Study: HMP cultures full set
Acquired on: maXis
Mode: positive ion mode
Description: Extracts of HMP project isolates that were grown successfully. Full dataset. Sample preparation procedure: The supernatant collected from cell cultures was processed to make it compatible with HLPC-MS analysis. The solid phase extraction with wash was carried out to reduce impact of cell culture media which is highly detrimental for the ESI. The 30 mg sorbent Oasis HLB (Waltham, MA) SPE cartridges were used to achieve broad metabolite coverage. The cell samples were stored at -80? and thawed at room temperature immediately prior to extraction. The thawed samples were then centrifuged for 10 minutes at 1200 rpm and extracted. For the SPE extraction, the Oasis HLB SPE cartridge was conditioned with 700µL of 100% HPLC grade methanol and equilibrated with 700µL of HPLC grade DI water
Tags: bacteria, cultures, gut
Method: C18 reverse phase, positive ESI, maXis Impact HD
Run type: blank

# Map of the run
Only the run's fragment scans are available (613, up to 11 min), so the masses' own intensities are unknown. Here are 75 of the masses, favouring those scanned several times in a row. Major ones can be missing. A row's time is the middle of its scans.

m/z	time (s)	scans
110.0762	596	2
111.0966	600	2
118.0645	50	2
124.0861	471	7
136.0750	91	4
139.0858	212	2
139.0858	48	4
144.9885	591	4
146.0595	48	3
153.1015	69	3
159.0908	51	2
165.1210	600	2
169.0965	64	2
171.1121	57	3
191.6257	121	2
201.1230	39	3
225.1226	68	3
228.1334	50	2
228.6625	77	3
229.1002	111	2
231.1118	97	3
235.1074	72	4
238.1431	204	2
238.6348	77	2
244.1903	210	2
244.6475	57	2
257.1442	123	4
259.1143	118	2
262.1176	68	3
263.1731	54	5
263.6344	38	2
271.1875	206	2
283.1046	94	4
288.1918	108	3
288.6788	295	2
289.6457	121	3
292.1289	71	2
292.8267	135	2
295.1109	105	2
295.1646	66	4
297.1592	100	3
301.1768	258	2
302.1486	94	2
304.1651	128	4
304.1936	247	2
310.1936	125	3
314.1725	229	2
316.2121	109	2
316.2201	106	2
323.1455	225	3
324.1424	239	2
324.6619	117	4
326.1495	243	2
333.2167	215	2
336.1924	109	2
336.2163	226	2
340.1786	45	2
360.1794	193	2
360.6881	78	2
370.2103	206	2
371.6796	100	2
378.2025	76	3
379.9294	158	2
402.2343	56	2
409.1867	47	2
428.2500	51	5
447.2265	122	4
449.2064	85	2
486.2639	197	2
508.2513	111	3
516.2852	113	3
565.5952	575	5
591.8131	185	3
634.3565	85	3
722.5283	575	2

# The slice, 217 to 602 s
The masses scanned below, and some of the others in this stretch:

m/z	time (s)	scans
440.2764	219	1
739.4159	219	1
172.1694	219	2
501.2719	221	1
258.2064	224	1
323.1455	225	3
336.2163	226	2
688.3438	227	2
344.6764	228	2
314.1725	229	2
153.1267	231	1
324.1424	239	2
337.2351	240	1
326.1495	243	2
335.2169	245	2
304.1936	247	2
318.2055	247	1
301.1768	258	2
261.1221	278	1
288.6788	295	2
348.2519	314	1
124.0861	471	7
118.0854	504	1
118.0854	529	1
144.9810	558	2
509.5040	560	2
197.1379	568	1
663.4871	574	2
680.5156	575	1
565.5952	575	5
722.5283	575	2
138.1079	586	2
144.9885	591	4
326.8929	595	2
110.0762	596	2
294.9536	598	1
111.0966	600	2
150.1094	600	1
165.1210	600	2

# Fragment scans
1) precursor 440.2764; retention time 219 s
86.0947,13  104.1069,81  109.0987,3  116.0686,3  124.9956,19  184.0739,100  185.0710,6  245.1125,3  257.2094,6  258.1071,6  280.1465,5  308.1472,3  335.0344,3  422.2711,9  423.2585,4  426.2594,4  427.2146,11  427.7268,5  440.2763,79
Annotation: Lipid: LPC 12:0 (C20H42NO7P, [M+H]+).
Peaks: m/z 104.1069 C5H14NO+; m/z 257.2094 C15H29O3+; m/z 440.2763 C20H43NO7P+ precursor

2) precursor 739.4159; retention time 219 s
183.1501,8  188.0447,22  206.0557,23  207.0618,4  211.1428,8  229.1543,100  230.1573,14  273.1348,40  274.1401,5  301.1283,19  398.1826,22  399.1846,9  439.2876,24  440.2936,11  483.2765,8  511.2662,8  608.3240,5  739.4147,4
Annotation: Likely formula C37H54N8O8 ([M+H]+, ion C37H55N8O8+). Estimated probability 0.80.
Peaks: m/z 188.0447 C9H6N3O2+; m/z 206.0557 C9H8N3O3+; m/z 211.1428 C11H19N2O2+; m/z 229.1543 C11H21N2O3+; m/z 273.1348 C14H17N4O2+; m/z 739.4147 C37H55N8O8+ precursor

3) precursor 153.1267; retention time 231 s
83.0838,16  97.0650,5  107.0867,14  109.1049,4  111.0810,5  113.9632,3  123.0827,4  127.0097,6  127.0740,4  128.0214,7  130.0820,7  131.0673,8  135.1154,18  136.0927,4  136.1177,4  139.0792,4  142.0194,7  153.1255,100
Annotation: Ion formula C10H17O+; adduct and structure open.

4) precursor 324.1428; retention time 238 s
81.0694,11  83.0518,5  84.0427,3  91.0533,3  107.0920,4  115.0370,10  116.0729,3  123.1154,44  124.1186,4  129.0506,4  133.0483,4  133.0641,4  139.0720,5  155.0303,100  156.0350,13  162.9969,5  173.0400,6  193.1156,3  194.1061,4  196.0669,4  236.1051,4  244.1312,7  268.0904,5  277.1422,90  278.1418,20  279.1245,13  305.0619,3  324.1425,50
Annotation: Likely formula C14H23NO6 ([M+Na]+, ion C14H23NNaO6+). Estimated probability 0.93. Likely class: Fatty Acyls.
Peaks: m/z 81.0694 C6H9+; m/z 115.0370 C3H8NaO3+; m/z 123.1154 C9H15+; m/z 133.0641 C9H9O+; m/z 139.0720 C6H12NaO2+; m/z 155.0303 C5H8NaO4+; m/z 244.1312 C13H19NNaO2+ (loss of CH4O4); m/z 324.1425 C14H23NNaO6+ precursor

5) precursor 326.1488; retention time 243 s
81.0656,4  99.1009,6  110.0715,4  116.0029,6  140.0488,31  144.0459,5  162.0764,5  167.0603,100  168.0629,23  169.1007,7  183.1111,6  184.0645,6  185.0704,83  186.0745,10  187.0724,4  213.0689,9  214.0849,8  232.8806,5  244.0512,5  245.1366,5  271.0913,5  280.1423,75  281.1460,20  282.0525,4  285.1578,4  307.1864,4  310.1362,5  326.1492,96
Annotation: Likely formula C18H19N3O3 ([M+H]+, ion C18H20N3O3+). Estimated probability 0.95.
Peaks: m/z 110.0715 C5H8N3+; m/z 140.0488 C10H6N+; m/z 167.0603 C11H7N2+; m/z 169.1007 C13H13+; m/z 183.1111 C9H15N2O2+; m/z 185.0704 C11H9N2O+; m/z 213.0689 C17H9+; m/z 214.0849 C13H12NO2+; m/z 280.1423 C17H18N3O+ (loss of CH2O2); m/z 326.1492 C18H20N3O3+ precursor
Possible structures for C18H19N3O3 [M+H]+ (probability): CCC(C)C(NC(=O)c1cc2c(cn1)[nH]c1ccccc12)C(=O)O (0.12); CCC(C)C(NC(=O)c1nccc2c1[nH]c1ccccc12)C(=O)O (in silico) (0.09); CC(C)CC(NC(=O)c1cc2c(cn1)[nH]c1ccccc12)C(=O)O (0.05); not listed (0.74)

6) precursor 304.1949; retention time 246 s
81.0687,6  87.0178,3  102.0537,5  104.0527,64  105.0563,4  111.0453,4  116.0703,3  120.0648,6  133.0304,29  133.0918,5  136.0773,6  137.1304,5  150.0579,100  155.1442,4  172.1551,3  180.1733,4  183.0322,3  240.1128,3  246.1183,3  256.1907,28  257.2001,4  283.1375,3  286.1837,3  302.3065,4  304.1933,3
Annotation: C15H29NO3S, [M+H]+: CCCCCCCCCC(=O)NC(CCSC)C(=O)O or an isomer (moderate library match).
Peaks: m/z 81.0687 C6H9+; m/z 102.0537 C4H8NO2+; m/z 104.0527 C4H10NS+; m/z 133.0304 C5H9O2S+; m/z 150.0579 C5H12NO2S+; m/z 180.1733 C12H22N+; m/z 256.1907 C14H26NO3+ (loss of CH4S); m/z 304.1933 C15H30NO3S+ precursor

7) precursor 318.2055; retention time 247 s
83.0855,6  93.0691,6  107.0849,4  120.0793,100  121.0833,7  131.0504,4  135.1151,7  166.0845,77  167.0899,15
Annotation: Ion formula C19H28NO3+; adduct and structure open. Estimated probability 1.00. Likely class: Carboxylic acids and derivatives.
Peaks: m/z 83.0855 C6H11+; m/z 93.0691 C7H9+; m/z 107.0849 C8H11+; m/z 166.0845 C9H12NO2+

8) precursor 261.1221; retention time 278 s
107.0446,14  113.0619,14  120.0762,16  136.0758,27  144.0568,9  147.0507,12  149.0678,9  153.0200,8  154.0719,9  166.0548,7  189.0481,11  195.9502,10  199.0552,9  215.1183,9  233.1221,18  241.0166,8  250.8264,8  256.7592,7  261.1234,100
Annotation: Tentative composition C14H17N2O3+. This spectrum alone may not be enough to confirm it.

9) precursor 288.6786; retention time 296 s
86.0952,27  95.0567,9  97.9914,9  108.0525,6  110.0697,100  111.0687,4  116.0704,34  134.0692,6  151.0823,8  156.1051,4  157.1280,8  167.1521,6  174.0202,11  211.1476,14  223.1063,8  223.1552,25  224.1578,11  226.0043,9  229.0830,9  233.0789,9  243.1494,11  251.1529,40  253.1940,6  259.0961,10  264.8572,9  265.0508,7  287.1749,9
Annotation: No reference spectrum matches. No confident formula. Small ions: 86.0952 C5H12N+. Commonly read as 86.0952 (leucine or isoleucine immonium), though other structures fit.

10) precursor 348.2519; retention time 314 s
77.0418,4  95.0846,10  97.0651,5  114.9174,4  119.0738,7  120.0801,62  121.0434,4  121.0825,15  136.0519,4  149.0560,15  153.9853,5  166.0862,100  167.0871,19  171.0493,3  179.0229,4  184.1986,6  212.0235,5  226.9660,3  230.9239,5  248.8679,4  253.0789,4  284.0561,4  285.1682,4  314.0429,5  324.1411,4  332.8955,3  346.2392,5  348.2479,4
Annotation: Ion formula C21H34NO3+; adduct and structure open. A better scan would help confirm this. Estimated probability 0.93.
Peaks: m/z 95.0846 C7H11+; m/z 97.0651 C6H9O+; m/z 166.0862 C9H12NO2+

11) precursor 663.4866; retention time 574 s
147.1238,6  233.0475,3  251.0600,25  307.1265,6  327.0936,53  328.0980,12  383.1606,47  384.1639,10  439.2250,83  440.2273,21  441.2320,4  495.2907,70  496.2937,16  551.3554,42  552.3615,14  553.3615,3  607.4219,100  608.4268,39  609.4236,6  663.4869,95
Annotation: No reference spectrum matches. No confident formula. Precursor loses C4H8 to 607.4219. Small ions: 147.1238 C5H15N4O+.

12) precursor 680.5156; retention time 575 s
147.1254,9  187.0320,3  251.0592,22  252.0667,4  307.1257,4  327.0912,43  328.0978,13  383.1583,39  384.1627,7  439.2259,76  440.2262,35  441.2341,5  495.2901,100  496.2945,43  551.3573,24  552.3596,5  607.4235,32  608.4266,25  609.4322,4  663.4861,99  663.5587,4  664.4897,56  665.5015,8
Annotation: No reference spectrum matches. Tentative formulas, best first: C45H66N3O2+ 0.27. Precursor loses NH3 to 663.4861.

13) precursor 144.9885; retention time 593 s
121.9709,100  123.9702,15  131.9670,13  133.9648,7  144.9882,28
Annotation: Reads as inorganic or metal-containing ion. Estimated probability 0.80.

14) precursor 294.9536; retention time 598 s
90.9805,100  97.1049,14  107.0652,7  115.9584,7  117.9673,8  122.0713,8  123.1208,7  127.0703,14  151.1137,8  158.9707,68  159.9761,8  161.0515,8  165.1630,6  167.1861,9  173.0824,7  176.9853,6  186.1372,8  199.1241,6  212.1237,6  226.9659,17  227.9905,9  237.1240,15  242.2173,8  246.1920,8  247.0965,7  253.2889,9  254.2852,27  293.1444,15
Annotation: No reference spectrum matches. No confident formula.

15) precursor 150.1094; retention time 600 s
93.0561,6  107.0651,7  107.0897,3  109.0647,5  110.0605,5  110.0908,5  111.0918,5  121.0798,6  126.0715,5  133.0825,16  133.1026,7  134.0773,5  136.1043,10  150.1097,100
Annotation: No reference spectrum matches. No confident formula. Precursor loses NH3 to 133.0825.

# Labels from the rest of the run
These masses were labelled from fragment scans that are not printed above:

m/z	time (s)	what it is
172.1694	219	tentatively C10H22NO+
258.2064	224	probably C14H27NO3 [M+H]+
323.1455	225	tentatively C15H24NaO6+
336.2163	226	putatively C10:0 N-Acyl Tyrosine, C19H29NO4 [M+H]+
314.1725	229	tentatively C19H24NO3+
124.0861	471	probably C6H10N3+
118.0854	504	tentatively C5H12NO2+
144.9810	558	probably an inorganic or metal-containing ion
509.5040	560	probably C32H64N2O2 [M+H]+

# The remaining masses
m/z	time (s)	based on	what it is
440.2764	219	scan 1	LPC 12:0, C20H42NO7P [M+H]+
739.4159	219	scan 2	probably C37H54N8O8 [M+H]+
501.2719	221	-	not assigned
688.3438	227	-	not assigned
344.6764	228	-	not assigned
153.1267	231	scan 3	probably C10H17O+
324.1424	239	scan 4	probably C14H23NO6 [M+Na]+
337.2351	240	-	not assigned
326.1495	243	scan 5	probably C18H19N3O3 [M+H]+
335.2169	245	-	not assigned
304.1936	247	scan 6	tentatively CCCCCCCCCC(=O)NC(CCSC)C(=O)O or an isomer, C15H29NO3S [M+H]+
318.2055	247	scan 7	C19H28NO3+
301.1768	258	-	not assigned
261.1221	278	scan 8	tentatively C14H17N2O3+
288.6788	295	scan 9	not assigned
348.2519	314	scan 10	probably C21H34NO3+
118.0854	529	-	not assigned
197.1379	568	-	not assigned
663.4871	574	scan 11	not assigned
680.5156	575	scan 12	not assigned
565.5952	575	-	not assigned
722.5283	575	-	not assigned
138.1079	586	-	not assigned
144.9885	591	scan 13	probably an inorganic or metal-containing ion
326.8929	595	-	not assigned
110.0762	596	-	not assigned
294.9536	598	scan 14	not assigned
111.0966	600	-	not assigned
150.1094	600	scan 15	not assigned
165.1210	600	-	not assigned